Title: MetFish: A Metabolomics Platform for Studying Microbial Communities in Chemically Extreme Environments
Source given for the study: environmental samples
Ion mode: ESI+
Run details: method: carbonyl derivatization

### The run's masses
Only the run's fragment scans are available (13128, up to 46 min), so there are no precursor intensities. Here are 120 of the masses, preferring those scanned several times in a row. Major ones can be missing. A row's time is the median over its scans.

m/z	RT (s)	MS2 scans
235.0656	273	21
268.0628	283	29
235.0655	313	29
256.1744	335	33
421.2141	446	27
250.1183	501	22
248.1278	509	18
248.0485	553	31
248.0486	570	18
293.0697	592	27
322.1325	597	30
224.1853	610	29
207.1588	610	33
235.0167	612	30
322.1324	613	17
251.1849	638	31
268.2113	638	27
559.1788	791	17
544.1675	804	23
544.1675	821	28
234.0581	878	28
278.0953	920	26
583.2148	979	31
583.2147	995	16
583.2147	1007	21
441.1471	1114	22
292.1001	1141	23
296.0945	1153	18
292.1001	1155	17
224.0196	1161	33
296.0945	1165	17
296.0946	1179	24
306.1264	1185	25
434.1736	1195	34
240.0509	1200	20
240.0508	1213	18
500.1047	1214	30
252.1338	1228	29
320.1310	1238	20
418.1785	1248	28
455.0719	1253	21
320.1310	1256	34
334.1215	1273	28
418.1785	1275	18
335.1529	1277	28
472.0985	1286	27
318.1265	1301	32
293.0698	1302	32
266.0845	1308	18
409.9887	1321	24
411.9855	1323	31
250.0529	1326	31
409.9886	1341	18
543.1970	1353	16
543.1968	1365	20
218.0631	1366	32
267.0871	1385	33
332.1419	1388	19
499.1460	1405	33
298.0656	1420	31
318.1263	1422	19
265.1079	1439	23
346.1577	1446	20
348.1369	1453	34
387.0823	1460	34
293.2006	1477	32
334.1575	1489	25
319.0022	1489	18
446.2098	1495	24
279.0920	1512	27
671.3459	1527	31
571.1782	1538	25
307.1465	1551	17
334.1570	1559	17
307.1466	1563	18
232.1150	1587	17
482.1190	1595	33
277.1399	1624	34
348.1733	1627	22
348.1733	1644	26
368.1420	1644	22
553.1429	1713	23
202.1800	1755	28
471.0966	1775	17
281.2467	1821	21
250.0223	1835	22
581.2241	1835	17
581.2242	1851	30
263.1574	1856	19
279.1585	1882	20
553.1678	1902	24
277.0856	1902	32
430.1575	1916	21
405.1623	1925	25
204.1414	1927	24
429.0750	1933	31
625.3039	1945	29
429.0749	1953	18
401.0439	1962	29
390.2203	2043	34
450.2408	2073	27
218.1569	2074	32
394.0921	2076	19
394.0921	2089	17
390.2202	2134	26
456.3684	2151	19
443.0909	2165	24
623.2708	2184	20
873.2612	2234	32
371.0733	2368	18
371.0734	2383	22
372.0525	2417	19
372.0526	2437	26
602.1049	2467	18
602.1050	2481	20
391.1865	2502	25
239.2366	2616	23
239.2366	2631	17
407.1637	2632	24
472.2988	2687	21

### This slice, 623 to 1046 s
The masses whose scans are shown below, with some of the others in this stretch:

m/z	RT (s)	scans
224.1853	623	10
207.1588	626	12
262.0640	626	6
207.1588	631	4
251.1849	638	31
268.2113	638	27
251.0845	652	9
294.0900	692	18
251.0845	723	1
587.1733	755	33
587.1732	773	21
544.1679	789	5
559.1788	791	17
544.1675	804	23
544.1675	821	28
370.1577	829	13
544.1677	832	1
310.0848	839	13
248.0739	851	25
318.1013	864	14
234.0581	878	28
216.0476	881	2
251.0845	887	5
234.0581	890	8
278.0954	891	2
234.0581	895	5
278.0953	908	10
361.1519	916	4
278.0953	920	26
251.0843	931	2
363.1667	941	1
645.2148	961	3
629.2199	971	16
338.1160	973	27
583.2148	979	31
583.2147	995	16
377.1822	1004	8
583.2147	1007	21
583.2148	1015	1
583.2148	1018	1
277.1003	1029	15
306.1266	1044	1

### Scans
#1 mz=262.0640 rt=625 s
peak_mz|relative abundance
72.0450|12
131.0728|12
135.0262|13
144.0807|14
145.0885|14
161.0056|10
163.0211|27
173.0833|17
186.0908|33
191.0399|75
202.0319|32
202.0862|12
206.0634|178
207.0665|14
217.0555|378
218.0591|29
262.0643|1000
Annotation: Level 4: C12H11N3O2S | [M+H]+.

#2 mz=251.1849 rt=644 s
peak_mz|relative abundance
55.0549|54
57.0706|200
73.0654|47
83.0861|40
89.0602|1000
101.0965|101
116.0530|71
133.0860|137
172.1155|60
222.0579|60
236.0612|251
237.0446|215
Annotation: C12H26O5, [M+H]+: Tetraethyleneglycol monobutyl ether or an isomer (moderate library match). CCCCOCCOCCOCCOCCO

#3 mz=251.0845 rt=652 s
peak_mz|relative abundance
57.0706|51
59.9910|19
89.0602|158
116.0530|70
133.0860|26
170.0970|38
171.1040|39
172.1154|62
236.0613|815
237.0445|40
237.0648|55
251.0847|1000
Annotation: [M+H]+ of C12H14N2O2S: Dansylamide, CN(C)c1cccc2c(S(N)(=O)=O)cccc12. Likely class: Naphthalenes.
Candidates for C12H14N2O2S [M+H]+, with the chance of each:
Dansylamide, CN(C)c1cccc2c(S(N)(=O)=O)cccc12, p=0.90
other, p=0.10

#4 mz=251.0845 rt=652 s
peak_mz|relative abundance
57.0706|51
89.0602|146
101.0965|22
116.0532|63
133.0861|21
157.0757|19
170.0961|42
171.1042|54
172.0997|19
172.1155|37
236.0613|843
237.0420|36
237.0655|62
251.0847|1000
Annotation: [M+H]+ of C12H14N2O2S: Dansylamide, CN(C)c1cccc2c(S(N)(=O)=O)cccc12. Likely class: Naphthalenes.
Candidates for C12H14N2O2S [M+H]+, with the chance of each:
Dansylamide, CN(C)c1cccc2c(S(N)(=O)=O)cccc12, p=0.91
other, p=0.09

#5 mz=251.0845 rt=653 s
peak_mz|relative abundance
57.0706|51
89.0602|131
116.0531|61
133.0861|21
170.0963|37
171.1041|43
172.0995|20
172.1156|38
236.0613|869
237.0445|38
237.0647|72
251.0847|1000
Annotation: [M+H]+ of C12H14N2O2S: Dansylamide, CN(C)c1cccc2c(S(N)(=O)=O)cccc12. Likely class: Naphthalenes.
Candidates for C12H14N2O2S [M+H]+, with the chance of each:
Dansylamide, CN(C)c1cccc2c(S(N)(=O)=O)cccc12, p=0.91
other, p=0.09

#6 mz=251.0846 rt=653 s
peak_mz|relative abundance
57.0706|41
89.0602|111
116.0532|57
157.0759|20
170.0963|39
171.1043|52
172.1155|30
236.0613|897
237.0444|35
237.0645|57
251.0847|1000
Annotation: The ion is C12H15N2O2S+. Likely class: Naphthalenes.

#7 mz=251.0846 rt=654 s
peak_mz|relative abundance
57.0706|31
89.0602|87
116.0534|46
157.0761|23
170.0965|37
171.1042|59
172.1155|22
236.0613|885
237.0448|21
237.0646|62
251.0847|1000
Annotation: [M+H]+ of C12H14N2O2S: Dansylamide, CN(C)c1cccc2c(S(N)(=O)=O)cccc12. Likely class: Naphthalenes.
Candidates for C12H14N2O2S [M+H]+, with the chance of each:
Dansylamide, CN(C)c1cccc2c(S(N)(=O)=O)cccc12, p=0.91
other, p=0.09

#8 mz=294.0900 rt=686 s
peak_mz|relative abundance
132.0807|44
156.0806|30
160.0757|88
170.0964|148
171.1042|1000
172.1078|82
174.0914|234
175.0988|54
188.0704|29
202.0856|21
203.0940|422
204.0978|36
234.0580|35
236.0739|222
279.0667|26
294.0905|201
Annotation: Ion C13H16N3O3S+, likely [M+H]+ of C13H15N3O3S; structure open. Likely class: Naphthalenes.
Candidates for C13H15N3O3S [M+H]+, with the chance of each:
CN(C)c1cccc2c(S(=O)(=O)NNC=O)cccc12 (in silico), p=0.13
other, p=0.87

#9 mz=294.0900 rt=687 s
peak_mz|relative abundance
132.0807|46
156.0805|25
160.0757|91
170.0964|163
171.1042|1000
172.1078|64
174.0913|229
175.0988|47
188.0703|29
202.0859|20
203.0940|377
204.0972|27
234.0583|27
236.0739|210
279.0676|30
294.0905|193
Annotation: Ion C13H16N3O3S+, likely [M+H]+ of C13H15N3O3S; structure open. Likely class: Naphthalenes.
Candidates for C13H15N3O3S [M+H]+, with the chance of each:
CN(C)c1cccc2c(S(=O)(=O)NNC=O)cccc12 (in silico), p=0.13
other, p=0.87

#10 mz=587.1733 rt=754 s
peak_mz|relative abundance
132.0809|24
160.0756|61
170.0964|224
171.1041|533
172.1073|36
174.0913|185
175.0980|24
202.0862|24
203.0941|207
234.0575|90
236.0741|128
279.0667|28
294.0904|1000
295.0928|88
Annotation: The ion is C26H31N6O6S2+. Likely class: Naphthalenes.

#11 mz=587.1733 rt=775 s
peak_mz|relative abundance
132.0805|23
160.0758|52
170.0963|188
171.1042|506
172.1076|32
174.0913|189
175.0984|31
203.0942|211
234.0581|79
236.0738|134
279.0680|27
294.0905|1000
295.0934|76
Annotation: The ion is C26H31N6O6S2+. Likely class: Naphthalenes.

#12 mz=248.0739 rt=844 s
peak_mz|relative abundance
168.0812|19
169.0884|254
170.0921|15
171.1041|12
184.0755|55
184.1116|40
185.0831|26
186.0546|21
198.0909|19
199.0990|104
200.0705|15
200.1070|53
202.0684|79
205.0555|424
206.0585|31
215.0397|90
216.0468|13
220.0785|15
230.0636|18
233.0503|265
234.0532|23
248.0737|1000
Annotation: The ion is C13H14NO2S+.

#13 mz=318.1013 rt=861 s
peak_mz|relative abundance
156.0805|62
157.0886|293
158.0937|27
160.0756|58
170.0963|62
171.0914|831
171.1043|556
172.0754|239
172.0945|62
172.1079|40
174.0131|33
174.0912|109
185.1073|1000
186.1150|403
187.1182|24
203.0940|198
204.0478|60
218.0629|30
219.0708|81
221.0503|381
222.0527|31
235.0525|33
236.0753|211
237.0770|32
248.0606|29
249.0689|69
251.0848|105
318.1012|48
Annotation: Ion C14H16N5O2S+, likely [M+H]+ of C14H15N5O2S; structure open. Likely class: Naphthalenes.

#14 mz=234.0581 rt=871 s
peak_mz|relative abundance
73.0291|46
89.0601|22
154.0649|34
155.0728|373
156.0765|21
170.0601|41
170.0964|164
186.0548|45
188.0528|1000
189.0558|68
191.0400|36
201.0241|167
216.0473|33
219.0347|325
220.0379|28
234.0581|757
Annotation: Ion C12H12NO2S+, likely [M+H]+ of C12H11NO2S; structure open.
Candidates for C12H11NO2S [M+H]+, with the chance of each:
Chuangxinmycin, CC1c2c[nH]c3cccc(c23)SC1C(=O)O, p=0.18
other, p=0.82

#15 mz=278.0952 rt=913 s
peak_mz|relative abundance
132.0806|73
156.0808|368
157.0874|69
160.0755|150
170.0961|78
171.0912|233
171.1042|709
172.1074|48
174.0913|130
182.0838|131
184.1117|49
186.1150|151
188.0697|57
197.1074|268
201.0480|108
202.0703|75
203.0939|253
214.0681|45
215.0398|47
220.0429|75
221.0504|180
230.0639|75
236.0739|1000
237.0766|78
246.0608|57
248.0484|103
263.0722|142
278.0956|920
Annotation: Ion C13H16N3O2S+, likely [M+H]+ of C13H15N3O2S; structure open. Likely class: Naphthalenes.

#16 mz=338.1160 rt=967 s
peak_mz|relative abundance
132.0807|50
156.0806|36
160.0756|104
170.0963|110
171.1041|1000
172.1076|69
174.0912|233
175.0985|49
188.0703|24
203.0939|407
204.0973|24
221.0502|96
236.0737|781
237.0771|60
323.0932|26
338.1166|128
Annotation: Ion C15H20N3O4S+, likely [M+H]+ of C15H19N3O4S; structure open. Likely class: Naphthalenes.
Candidates for C15H19N3O4S [M+H]+, with the chance of each:
DansylAla, CN(C)c1cccc2c(S(=O)(=O)NCC(N)C(=O)O)cccc12, p=0.15
CCOC(=O)NNS(=O)(=O)c1cccc2c(N(C)C)cccc12 (in silico), p=0.13
CC(NNS(=O)(=O)c1cccc2c(N(C)C)cccc12)C(=O)O, p=0.03
other, p=0.69

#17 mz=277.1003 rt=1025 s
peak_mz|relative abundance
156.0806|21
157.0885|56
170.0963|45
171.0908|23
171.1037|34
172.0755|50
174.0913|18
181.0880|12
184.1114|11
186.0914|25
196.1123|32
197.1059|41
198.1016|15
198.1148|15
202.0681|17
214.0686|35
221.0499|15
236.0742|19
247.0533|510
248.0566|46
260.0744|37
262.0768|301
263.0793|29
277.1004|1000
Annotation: Ion C14H17N2O2S+, likely [M+H]+ of C14H16N2O2S; structure open.

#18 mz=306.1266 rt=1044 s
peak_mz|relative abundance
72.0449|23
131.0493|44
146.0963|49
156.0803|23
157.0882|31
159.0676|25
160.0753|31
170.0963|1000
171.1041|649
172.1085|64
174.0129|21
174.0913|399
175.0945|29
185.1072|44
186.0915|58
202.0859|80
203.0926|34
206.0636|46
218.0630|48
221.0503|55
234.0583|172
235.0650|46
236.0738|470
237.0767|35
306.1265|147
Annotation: Ion C15H20N3O2S+, likely [M+H]+ of C15H19N3O2S; structure open. Likely class: Naphthalenes.

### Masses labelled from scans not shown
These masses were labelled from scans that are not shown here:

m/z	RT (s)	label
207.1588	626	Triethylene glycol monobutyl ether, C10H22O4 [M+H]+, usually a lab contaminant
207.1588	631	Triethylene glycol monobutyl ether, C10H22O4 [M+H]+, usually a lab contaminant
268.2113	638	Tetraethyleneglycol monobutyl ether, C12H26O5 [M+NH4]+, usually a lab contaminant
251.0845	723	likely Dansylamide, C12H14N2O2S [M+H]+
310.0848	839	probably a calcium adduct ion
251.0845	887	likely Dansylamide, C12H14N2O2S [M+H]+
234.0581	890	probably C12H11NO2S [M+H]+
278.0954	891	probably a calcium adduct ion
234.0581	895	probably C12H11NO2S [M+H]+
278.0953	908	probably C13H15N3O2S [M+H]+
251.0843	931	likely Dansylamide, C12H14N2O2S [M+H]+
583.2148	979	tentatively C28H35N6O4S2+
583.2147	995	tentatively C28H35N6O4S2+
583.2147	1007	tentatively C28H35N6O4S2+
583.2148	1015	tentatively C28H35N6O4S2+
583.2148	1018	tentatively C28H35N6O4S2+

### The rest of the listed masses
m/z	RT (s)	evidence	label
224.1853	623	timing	probably [M+NH4]+ of the molecule that gives 207.1588 (Triethylene glycol monobutyl ether), usually a lab contaminant
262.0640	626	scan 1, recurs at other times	probably C12H11N3O2S [M+H]+ (perhaps background, or a peak's tail)
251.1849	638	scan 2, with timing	probably [M+H]+ of the molecule that gives 268.2113 (Tetraethyleneglycol monobutyl ether), usually a lab contaminant
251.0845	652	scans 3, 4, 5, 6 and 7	Dansylamide, C12H14N2O2S [M+H]+
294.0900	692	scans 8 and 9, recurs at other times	probably C13H15N3O3S [M+H]+ (perhaps background, or a peak's tail)
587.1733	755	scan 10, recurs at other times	C26H31N6O6S2+ (perhaps background, or a peak's tail)
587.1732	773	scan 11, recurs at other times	C26H31N6O6S2+ (perhaps background, or a peak's tail)
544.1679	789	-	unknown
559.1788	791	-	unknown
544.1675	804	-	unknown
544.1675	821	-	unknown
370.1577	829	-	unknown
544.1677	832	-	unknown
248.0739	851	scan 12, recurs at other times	C13H14NO2S+ (perhaps background, or a peak's tail)
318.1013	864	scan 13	probably C14H15N5O2S [M+H]+
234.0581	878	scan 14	probably C12H11NO2S [M+H]+
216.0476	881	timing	probably [M+H-H2O]+ of the molecule that gives 234.0581 (C12H11NO2S)
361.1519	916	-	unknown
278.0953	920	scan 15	probably C13H15N3O2S [M+H]+
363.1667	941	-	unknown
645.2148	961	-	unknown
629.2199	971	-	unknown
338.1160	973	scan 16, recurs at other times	probably C15H19N3O4S [M+H]+ (perhaps background, or a peak's tail)
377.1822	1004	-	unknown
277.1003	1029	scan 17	probably C14H16N2O2S [M+H]+
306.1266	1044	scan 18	probably C15H19N3O2S [M+H]+

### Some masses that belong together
- At 626 s, 2 masses probably come from one molecule, Triethylene glycol monobutyl ether (C10H22O4), usually a lab contaminant: 207.1588 [M+H]+ and 224.1853 [M+NH4]+.
- At 638 s, 2 masses probably come from one molecule, Tetraethyleneglycol monobutyl ether (C12H26O5), usually a lab contaminant: 268.2113 [M+NH4]+ and 251.1849 [M+H]+.
- At 878 s, 2 masses probably come from one molecule, C12H11NO2S: 234.0581 [M+H]+ and 216.0476 [M+H-H2O]+.